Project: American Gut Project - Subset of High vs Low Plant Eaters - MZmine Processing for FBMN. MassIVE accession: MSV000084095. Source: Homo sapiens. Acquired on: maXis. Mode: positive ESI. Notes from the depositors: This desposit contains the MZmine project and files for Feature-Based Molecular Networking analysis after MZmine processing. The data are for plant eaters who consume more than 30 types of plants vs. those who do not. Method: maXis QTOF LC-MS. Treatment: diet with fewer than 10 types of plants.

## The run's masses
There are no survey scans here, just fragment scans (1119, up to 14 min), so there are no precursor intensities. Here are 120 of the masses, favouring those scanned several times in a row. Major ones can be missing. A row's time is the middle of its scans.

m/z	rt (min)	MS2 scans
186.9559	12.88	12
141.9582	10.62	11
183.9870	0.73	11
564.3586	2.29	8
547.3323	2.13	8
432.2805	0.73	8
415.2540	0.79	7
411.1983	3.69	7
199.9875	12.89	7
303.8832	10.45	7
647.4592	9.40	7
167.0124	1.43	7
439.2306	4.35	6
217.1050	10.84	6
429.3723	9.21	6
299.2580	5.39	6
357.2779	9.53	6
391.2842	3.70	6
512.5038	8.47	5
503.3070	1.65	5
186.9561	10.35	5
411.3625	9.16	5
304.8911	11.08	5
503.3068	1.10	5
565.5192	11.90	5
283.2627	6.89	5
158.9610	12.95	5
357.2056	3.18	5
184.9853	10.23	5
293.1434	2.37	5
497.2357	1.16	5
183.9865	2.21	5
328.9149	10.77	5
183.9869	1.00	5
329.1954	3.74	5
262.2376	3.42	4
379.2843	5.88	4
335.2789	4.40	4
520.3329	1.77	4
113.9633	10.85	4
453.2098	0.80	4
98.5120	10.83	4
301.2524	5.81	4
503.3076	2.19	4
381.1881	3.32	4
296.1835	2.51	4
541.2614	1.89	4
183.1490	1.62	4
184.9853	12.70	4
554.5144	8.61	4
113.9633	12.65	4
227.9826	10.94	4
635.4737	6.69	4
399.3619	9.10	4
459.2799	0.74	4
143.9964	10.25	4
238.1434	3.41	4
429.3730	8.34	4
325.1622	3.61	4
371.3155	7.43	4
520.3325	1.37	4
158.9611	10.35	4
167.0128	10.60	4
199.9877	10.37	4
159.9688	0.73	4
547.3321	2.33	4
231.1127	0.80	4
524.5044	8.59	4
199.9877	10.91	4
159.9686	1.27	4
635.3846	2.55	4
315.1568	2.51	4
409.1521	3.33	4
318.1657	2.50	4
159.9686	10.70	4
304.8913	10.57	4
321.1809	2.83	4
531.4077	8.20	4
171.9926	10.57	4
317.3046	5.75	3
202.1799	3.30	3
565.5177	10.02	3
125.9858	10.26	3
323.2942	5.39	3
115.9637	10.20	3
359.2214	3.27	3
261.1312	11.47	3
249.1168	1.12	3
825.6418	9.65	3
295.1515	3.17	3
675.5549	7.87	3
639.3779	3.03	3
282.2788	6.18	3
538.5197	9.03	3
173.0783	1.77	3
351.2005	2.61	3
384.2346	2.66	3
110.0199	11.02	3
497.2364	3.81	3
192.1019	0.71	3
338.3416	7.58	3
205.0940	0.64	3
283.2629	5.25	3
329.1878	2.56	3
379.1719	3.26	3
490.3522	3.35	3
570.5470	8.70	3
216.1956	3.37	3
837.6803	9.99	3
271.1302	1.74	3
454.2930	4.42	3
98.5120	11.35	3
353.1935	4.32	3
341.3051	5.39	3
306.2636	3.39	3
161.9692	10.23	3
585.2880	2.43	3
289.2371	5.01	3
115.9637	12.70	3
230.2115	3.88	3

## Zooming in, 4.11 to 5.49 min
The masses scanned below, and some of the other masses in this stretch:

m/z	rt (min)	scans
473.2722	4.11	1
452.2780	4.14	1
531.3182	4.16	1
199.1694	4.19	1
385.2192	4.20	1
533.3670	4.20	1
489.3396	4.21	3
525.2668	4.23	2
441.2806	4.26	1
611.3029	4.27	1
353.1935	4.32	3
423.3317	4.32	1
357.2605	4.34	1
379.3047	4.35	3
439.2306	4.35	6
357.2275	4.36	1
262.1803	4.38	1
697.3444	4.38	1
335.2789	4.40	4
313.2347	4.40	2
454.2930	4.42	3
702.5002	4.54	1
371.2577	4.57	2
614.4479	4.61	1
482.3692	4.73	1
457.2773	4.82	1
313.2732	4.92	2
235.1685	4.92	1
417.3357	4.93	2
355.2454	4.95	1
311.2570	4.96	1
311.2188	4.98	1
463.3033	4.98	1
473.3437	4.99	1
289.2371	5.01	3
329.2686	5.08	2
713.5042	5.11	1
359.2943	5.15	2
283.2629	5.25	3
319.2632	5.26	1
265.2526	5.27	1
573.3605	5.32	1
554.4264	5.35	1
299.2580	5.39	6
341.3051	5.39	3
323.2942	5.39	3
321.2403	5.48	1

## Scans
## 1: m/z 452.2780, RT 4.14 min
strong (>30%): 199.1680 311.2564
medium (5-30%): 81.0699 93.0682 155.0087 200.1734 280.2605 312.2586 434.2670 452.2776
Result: Fragments are those of a lysophosphatidylethanolamine. Mass fits LPE 16:1, C21H42NO7P, as [M+H]+.
Peaks: 81.0699 = C6H9+; 199.1680 = C12H23O2+; 311.2564 = C19H35O3+; 434.2670 = C21H41NO6P+ (loss of H2O); 452.2776 = C21H43NO7P+ (precursor)

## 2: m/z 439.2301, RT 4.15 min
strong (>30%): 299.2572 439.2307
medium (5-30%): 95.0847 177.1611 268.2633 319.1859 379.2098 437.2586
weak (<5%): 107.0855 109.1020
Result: Ion C21H36NaO8+, likely [M+Na]+ of C21H36O8; structure open.
Peaks: 95.0847 = C7H11+; 107.0855 = C8H11+; 299.2572 = C18H35O3+; 319.1859 = C17H28NaO4+; 439.2307 = C21H36NaO8+ (precursor)

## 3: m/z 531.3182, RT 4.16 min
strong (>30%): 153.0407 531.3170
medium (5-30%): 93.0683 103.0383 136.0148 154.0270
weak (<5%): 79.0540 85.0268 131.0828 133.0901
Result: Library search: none. Formula: undetermined. Small ions: 103.0383 C4H7O3+, 79.0540 C6H7+.

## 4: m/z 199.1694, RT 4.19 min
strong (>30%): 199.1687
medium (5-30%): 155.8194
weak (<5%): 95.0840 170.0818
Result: Ion C12H23O2+, likely [M+H]+ of C12H22O2; structure open.

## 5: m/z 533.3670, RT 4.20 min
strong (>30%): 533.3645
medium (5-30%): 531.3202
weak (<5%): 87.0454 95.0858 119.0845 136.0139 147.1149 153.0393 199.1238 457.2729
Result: Ion formula probably C26H54NaO9+. Another ion of the same compound would help confirm this.

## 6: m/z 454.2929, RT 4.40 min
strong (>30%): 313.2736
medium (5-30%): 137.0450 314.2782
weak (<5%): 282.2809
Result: Level 3: LPE 16:0 | C21H44NO7P | [M+H]+.
Peaks: 313.2736 = C19H37O3+

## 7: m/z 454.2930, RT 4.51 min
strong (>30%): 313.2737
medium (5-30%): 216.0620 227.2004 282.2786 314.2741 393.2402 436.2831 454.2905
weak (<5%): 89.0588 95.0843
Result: [M+H]+ of LPE 16:0, C21H44NO7P (rule-based lipid annotation).
Peaks: 216.0620 = C5H15NO6P+; 227.2004 = C14H27O2+; 282.2786 = C18H36NO+; 313.2737 = C19H37O3+; 393.2402 = C19H38O6P+ (loss of C2H7NO); 436.2831 = C21H43NO6P+ (loss of H2O); 454.2905 = C21H45NO7P+ (precursor)

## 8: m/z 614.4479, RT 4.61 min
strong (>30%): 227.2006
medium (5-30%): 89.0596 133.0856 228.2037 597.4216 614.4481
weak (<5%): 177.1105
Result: [M+NH4]+ of C30H60O11; probably CCCCCCCCCCCC(=O)OCCOCCOCCOCCOCCOCCOCCOCCOCCO or a near isomer. Class: Fatty Acyls.
Peaks: 89.0596 = C4H9O2+; 133.0856 = C6H13O3+; 227.2006 = C14H27O2+; 597.4216 = C30H61O11+ (loss of NH3); 614.4481 = C30H64NO11+ (precursor)

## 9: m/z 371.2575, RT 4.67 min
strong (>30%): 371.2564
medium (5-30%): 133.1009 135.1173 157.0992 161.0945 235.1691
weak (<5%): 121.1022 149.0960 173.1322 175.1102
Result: Ion formula C24H35O3+; adduct and structure open.
Peaks: 133.1009 = C10H13+; 135.1173 = C10H15+; 149.0960 = C10H13O+; 173.1322 = C13H17+; 235.1691 = C15H23O2+; 371.2564 = C24H35O3+ (precursor)

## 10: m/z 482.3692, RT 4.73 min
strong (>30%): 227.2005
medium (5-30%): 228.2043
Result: [M+NH4]+ of C24H48O8; probably CCCCCCCCCCCC(=O)OCCOCCOCCOCCOCCOCCO or a near isomer. Class: Fatty Acyls.
Peaks: 227.2005 = C14H27O2+

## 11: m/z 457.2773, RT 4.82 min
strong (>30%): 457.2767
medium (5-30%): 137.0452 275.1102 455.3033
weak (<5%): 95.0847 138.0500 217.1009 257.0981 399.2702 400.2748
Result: Ion formula probably C22H42NaO8+.

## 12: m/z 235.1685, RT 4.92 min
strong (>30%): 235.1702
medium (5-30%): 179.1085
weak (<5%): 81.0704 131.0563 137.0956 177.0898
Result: Ion C15H23O2+, likely [M+H]+ of C15H22O2; structure open.

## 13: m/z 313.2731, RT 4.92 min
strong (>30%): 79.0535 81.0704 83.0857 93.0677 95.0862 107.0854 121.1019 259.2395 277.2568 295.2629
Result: Ion formula C19H37O3+; adduct and structure open.
Peaks: 79.0535 = C6H7+; 81.0704 = C6H9+; 83.0857 = C6H11+; 95.0862 = C7H11+; 107.0854 = C8H11+; 121.1019 = C9H13+; 295.2629 = C19H35O2+ (loss of H2O)

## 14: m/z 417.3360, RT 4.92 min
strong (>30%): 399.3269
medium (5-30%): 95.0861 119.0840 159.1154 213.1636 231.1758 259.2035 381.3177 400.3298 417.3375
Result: Ion formula C27H45O3+; adduct and structure open. Class: Steroids and steroid derivatives.
Structure candidates for C27H44O3 [M+H]+, most likely first: Secalciferol, C=C1CCC(O)CC1=CC=C1CCCC2(C)C1CCC2C(C)CCC(O)C(C)(C)O (0.34); 5alpha,8alpha-epidioxycholest-6-en-3beta-ol, CC(C)CCCC(C)C1CCC2C1(C)CCC1C23C=CC2(CC(O)CCC12C)OO3 (0.09); DHCEO, CC(C)CCCC(C)C1CCC2C3=CC(=O)C4(O)CC(O)CCC4(C)C3CCC21C (0.09); none of these (0.48)
Peaks: 95.0861 = C7H11+; 213.1636 = C16H21+; 399.3269 = C27H43O2+ (loss of H2O); 417.3375 = C27H45O3+ (precursor)

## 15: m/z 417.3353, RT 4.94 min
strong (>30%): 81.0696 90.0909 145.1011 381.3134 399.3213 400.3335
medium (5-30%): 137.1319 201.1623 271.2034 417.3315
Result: Ion formula C27H45O3+; adduct and structure open.

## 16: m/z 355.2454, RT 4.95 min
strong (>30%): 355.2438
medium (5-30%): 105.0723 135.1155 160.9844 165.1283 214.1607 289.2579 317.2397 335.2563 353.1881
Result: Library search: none. Formula: undetermined.

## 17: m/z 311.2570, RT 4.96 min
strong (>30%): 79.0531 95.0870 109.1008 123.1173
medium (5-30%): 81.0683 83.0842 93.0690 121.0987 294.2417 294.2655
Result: Ion formula C19H35O3+; adduct and structure open.

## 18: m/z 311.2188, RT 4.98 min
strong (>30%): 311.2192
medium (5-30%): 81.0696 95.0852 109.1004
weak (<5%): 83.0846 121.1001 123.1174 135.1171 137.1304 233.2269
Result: Ion C16H32NaO4+, likely [M+Na]+ of C16H32O4; structure open. Another ion of the same compound would help confirm this.
Peaks: 81.0696 = C6H9+; 83.0846 = C6H11+; 95.0852 = C7H11+; 109.1004 = C8H13+; 121.1001 = C9H13+; 123.1174 = C9H15+; 135.1171 = C10H15+; 311.2192 = C16H32NaO4+ (precursor)

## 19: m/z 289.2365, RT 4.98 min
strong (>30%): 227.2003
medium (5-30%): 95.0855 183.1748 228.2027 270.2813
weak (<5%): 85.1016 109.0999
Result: Elutes with scan 18, and together they fit one molecule, C16H32O4, as [M+Na]+ there and [M+H]+ here. [M+H]+ of C16H32O4; probably Diethylene glycol monolaurate, CCCCCCCCCCCC(=O)OCCOCCO or a near isomer. Class: Fatty Acyls.
Peaks: 95.0855 = C7H11+; 183.1748 = C12H23O+; 227.2003 = C14H27O2+ (loss of C2H6O2)

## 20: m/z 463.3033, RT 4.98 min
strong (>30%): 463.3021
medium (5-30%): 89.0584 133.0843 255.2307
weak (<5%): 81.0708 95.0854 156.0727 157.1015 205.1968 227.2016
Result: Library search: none. Formula: undetermined. Small ions: 157.1015 C12H13+, 95.0854 C7H11+.

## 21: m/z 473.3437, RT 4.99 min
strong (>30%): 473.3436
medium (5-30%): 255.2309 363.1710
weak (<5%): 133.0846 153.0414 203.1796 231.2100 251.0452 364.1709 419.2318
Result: Ion formula probably C24H50NaO7+. Another ion of the same compound would help confirm this.

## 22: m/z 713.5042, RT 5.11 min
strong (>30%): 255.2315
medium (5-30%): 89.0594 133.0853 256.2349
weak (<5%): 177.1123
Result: [M+H]+ of C36H72O13; probably CCCCCCCCCCCCCC(=O)OCCOCCOCCOCCOCCOCCOCCOCCOCCOCCOCCO or a near isomer.
Peaks: 89.0594 = C4H9O2+; 133.0853 = C6H13O3+; 177.1123 = C8H17O4+; 255.2315 = C16H31O2+

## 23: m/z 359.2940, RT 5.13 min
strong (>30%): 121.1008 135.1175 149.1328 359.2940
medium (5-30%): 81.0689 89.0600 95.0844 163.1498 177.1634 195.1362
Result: Ion formula C24H39O2+; adduct and structure open.

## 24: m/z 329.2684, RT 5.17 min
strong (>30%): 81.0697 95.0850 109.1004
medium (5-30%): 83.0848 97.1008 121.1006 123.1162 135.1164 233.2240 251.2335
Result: Tentatively Avocadene 1-acetate, C=CCCCCCCCCCCCC(O)CC(O)COC(C)=O or a related isomer (C19H36O4, [M+H]+).
Peaks: 81.0697 = C6H9+; 83.0848 = C6H11+; 95.0850 = C7H11+; 97.1008 = C7H13+; 109.1004 = C8H13+; 121.1006 = C9H13+; 123.1162 = C9H15+; 135.1164 = C10H15+

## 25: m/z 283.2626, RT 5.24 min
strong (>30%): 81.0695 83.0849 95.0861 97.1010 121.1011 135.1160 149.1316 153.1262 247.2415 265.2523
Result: Ion formula C18H35O2+; adduct and structure open.
Peaks: 81.0695 = C6H9+; 83.0849 = C6H11+; 95.0861 = C7H11+; 97.1010 = C7H13+; 121.1011 = C9H13+; 135.1160 = C10H15+; 149.1316 = C11H17+; 153.1262 = C10H17O+; 247.2415 = C18H31+ (loss of 2 H2O); 265.2523 = C18H33O+ (loss of H2O)

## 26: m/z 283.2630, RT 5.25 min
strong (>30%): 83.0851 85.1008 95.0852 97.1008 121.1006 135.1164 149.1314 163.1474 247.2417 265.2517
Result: Ion formula C18H35O2+; adduct and structure open.
Peaks: 83.0851 = C6H11+; 85.1008 = C6H13+; 95.0852 = C7H11+; 97.1008 = C7H13+; 121.1006 = C9H13+; 135.1164 = C10H15+; 149.1314 = C11H17+; 247.2417 = C18H31+ (loss of 2 H2O); 265.2517 = C18H33O+ (loss of H2O)

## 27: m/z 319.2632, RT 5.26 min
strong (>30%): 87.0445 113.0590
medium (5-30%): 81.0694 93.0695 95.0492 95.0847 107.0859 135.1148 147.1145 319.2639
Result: Ion formula C21H35O2+; adduct and structure open.
Peaks: 81.0694 = C6H9+; 87.0445 = C4H7O2+; 93.0695 = C7H9+; 95.0492 = C6H7O+; 95.0847 = C7H11+; 107.0859 = C8H11+; 113.0590 = C6H9O2+; 319.2639 = C21H35O2+ (precursor)

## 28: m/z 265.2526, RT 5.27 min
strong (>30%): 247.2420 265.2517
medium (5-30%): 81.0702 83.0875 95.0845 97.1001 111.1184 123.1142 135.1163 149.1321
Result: Ion formula C18H33O+; adduct and structure open. Class: Fatty Acyls.
Peaks: 81.0702 = C6H9+; 95.0845 = C7H11+; 97.1001 = C7H13+; 135.1163 = C10H15+; 149.1321 = C11H17+; 247.2420 = C18H31+ (loss of H2O); 265.2517 = C18H33O+ (precursor)

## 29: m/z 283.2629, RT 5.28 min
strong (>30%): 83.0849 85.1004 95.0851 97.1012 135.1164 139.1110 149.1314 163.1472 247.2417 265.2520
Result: Ion formula C18H35O2+; adduct and structure open.
Peaks: 83.0849 = C6H11+; 85.1004 = C6H13+; 95.0851 = C7H11+; 97.1012 = C7H13+; 135.1164 = C10H15+; 139.1110 = C9H15O+; 149.1314 = C11H17+; 247.2417 = C18H31+ (loss of 2 H2O); 265.2520 = C18H33O+ (loss of H2O)

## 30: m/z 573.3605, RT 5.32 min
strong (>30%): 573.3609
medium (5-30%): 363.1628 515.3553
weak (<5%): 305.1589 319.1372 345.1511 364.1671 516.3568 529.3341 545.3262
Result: Ion C28H54NaO10+, likely [M+Na]+ of C28H54O10; structure open.
Structure candidates for C28H54O10 [M+Na]+, most likely first: CCCCCCCCCCCCCC(=O)OCCOCCOCCOCCOCCOCCOCC(=O)O (in silico) (0.22); none of these (0.78)
Peaks: 305.1589 = C14H25O7+; 345.1511 = C14H26NaO8+; 545.3262 = C26H50NaO10+ (loss of C2H4); 573.3609 = C28H54NaO10+ (precursor)

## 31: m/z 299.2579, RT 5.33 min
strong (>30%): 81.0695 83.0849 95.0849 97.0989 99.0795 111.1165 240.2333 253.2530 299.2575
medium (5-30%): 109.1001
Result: Ion formula C18H35O3+; adduct and structure open.
Peaks: 81.0695 = C6H9+; 83.0849 = C6H11+; 95.0849 = C7H11+; 99.0795 = C6H11O+; 109.1001 = C8H13+; 111.1165 = C8H15+; 253.2530 = C17H33O+ (loss of CH2O2); 299.2575 = C18H35O3+ (precursor)

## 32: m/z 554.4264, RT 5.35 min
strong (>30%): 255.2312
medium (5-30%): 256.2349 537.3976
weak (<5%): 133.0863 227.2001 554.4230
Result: Tentatively CCCCCCCCCCCCCC(=O)OCCOCCOCCOCCOCCOCCOCCO or a related isomer (C28H56O9, [M+NH4]+). Class: Fatty Acyls.
Peaks: 227.2001 = C14H27O2+; 255.2312 = C16H31O2+; 537.3976 = C28H57O9+ (loss of NH3); 554.4230 = C28H60NO9+ (precursor)

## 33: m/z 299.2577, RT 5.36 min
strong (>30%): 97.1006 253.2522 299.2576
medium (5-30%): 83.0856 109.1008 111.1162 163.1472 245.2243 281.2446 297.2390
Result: Ion formula C18H35O3+; adduct and structure open.
Structure candidates for C18H34O3 [M+H]+, most likely first: FA 18:1+1O, CCCCCCCCC1OC1CCCCCCCC(=O)O (0.07); none of these (0.93)
Peaks: 83.0856 = C6H11+; 97.1006 = C7H13+; 109.1008 = C8H13+; 111.1162 = C8H15+; 163.1472 = C12H19+; 253.2522 = C17H33O+ (loss of CH2O2); 299.2576 = C18H35O3+ (precursor)

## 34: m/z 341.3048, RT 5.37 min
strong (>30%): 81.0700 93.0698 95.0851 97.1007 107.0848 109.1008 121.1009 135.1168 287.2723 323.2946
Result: Ion C21H41O3+, likely [M+H]+ of C21H40O3; structure open.
Structure candidates for C21H40O3 [M+H]+, most likely first: henicosa-12,15-diene-1,2,4-triol, CCCCCC=CCC=CCCCCCCCC(O)CC(O)CO (0.27); henicosa-12,15-diene-1,2,3-triol, CCCCCC=CCC=CCCCCCCCCC(O)C(O)CO (0.05); none of these (0.68)
Peaks: 81.0700 = C6H9+; 93.0698 = C7H9+; 95.0851 = C7H11+; 97.1007 = C7H13+; 107.0848 = C8H11+; 109.1008 = C8H13+; 121.1009 = C9H13+; 135.1168 = C10H15+; 287.2723 = C21H35+ (loss of 3 H2O); 323.2946 = C21H39O2+ (loss of H2O)

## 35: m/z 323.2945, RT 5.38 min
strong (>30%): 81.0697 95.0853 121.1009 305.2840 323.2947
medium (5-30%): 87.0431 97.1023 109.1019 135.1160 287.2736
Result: Elutes with scan 34, and the two masses fit one molecule, C21H40O3, as [M+H]+ there and [M+H-H2O]+ here. That would make the ion C21H39O2+.
Peaks: 81.0697 = C6H9+; 87.0431 = C4H7O2+; 95.0853 = C7H11+; 109.1019 = C8H13+; 121.1009 = C9H13+; 135.1160 = C10H15+; 287.2736 = C21H35+ (loss of 2 H2O); 305.2840 = C21H37O+ (loss of H2O); 323.2947 = C21H39O2+ (precursor)

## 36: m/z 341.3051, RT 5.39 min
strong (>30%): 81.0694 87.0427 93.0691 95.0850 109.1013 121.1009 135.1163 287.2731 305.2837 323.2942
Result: Level 3: related to MG 18:2, with +H2 -O (-13.9793 Da). So [M+H]+ of C21H40O3. The scaffold is a hypothesis.
Peaks: 81.0694 = C6H9+; 93.0691 = C7H9+; 95.0850 = C7H11+; 109.1013 = C8H13+; 121.1009 = C9H13+; 135.1163 = C10H15+; 323.2942 = C21H39O2+ (loss of H2O)

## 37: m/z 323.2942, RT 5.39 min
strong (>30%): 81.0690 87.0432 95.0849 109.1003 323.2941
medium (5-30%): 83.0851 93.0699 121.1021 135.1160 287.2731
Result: Appears at about the same time as scan 34, and the two masses fit one molecule, C21H40O3, as [M+H]+ there and [M+H-H2O]+ here. That would make the ion C21H39O2+.
Peaks: 81.0690 = C6H9+; 83.0851 = C6H11+; 87.0432 = C4H7O2+; 93.0699 = C7H9+; 95.0849 = C7H11+; 109.1003 = C8H13+; 135.1160 = C10H15+; 287.2731 = C21H35+ (loss of 2 H2O); 323.2941 = C21H39O2+ (precursor)

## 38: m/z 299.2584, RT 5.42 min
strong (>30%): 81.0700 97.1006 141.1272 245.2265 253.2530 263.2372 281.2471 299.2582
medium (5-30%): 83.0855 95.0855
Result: Ion formula C18H35O3+; adduct and structure open. Class: Fatty Acyls.
Peaks: 81.0700 = C6H9+; 83.0855 = C6H11+; 95.0855 = C7H11+; 97.1006 = C7H13+; 141.1272 = C9H17O+; 245.2265 = C18H29+ (loss of 3 H2O); 253.2530 = C17H33O+ (loss of CH2O2); 263.2372 = C18H31O+ (loss of 2 H2O); 281.2471 = C18H33O2+ (loss of H2O); 299.2582 = C18H35O3+ (precursor)

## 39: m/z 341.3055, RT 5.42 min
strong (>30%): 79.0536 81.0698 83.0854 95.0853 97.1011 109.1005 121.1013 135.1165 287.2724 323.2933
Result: Ion formula C21H41O3+; adduct and structure open.
Peaks: 79.0536 = C6H7+; 81.0698 = C6H9+; 83.0854 = C6H11+; 95.0853 = C7H11+; 97.1011 = C7H13+; 109.1005 = C8H13+; 121.1013 = C9H13+; 135.1165 = C10H15+; 287.2724 = C21H35+ (loss of 3 H2O); 323.2933 = C21H39O2+ (loss of H2O)

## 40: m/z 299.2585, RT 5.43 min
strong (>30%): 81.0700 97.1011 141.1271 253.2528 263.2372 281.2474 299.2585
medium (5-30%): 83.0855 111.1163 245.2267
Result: Ion formula C18H35O3+; adduct and structure open. Class: Fatty Acyls.
Peaks: 81.0700 = C6H9+; 83.0855 = C6H11+; 97.1011 = C7H13+; 111.1163 = C8H15+; 141.1271 = C9H17O+; 245.2267 = C18H29+ (loss of 3 H2O); 253.2528 = C17H33O+ (loss of CH2O2); 263.2372 = C18H31O+ (loss of 2 H2O); 281.2474 = C18H33O2+ (loss of H2O); 299.2585 = C18H35O3+ (precursor)

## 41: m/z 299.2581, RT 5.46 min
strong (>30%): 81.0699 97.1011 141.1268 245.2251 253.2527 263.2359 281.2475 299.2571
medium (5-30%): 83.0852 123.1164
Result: Ion formula C18H35O3+; adduct and structure open. Class: Fatty Acyls.
Peaks: 81.0699 = C6H9+; 83.0852 = C6H11+; 97.1011 = C7H13+; 123.1164 = C9H15+; 141.1268 = C9H17O+; 245.2251 = C18H29+ (loss of 3 H2O); 253.2527 = C17H33O+ (loss of CH2O2); 263.2359 = C18H31O+ (loss of 2 H2O); 281.2475 = C18H33O2+ (loss of H2O); 299.2571 = C18H35O3+ (precursor)

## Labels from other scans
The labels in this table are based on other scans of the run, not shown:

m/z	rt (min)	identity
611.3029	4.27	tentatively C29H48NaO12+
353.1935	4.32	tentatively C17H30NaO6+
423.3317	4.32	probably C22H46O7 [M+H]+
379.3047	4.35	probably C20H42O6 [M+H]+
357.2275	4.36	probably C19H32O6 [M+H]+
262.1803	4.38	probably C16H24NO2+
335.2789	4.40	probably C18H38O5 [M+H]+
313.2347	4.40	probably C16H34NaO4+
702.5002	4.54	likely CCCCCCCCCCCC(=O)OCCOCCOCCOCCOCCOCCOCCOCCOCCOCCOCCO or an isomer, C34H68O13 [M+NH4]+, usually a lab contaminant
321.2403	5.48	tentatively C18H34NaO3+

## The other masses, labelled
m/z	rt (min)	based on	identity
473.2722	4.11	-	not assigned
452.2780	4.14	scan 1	LPE 16:1, C21H42NO7P [M+H]+
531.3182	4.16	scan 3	not assigned
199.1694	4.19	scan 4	probably C12H22O2 [M+H]+
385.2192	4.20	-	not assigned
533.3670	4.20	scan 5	tentatively C26H54NaO9+
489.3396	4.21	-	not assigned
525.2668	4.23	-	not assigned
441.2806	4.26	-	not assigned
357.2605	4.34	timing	probably [M+Na]+ of the molecule that gives 335.2789 (C18H38O5)
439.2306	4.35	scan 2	probably C21H36O8 [M+Na]+
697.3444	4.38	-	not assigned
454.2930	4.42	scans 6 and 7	LPE 16:0, C21H44NO7P [M+H]+
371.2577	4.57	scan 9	C24H35O3+
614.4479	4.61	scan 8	likely CCCCCCCCCCCC(=O)OCCOCCOCCOCCOCCOCCOCCOCCOCCO or an isomer, C30H60O11 [M+NH4]+, usually a lab contaminant
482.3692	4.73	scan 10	likely CCCCCCCCCCCC(=O)OCCOCCOCCOCCOCCOCCO or an isomer, C24H48O8 [M+NH4]+, usually a lab contaminant
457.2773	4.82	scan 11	tentatively C22H42NaO8+
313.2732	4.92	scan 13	C19H37O3+
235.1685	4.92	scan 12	probably C15H22O2 [M+H]+
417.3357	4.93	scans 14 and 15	C27H45O3+
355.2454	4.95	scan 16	not assigned
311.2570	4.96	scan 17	probably C19H35O3+
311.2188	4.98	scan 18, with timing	probably [M+Na]+ of the molecule that gives 289.2371 (likely Diethylene glycol monolaurate or an isomer), usually a lab contaminant
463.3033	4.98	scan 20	not assigned
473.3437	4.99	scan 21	tentatively C24H50NaO7+
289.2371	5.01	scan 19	likely Diethylene glycol monolaurate or an isomer, C16H32O4 [M+H]+, usually a lab contaminant
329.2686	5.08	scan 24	tentatively Avocadene 1-acetate or an isomer, C19H36O4 [M+H]+
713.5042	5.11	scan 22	likely CCCCCCCCCCCCCC(=O)OCCOCCOCCOCCOCCOCCOCCOCCOCCOCCOCCO or an isomer, C36H72O13 [M+H]+, usually a lab contaminant
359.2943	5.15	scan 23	probably C24H39O2+
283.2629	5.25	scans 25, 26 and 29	C18H35O2+
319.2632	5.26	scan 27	C21H35O2+
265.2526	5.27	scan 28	C18H33O+
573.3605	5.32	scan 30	probably C28H54O10 [M+Na]+
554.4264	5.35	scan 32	tentatively CCCCCCCCCCCCCC(=O)OCCOCCOCCOCCOCCOCCOCCO or an isomer, C28H56O9 [M+NH4]+, usually a lab contaminant
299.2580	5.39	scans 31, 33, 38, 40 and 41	C18H35O3+
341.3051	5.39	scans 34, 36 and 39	probably C21H40O3 [M+H]+
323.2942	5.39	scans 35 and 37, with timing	probably [M+H-H2O]+ of the molecule that gives 341.3051 (C21H40O3)

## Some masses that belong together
- At 4.40 min, 2 masses probably come from one molecule, C18H38O5: 335.2789 [M+H]+ and 357.2605 [M+Na]+.
- At 5.01 min, 2 masses probably come from one molecule, likely Diethylene glycol monolaurate or an isomer (C16H32O4), usually a lab contaminant: 289.2371 [M+H]+ and 311.2188 [M+Na]+.
- At 5.39 min, 2 masses probably come from one molecule, C21H40O3: 341.3051 [M+H]+ and 323.2942 [M+H-H2O]+.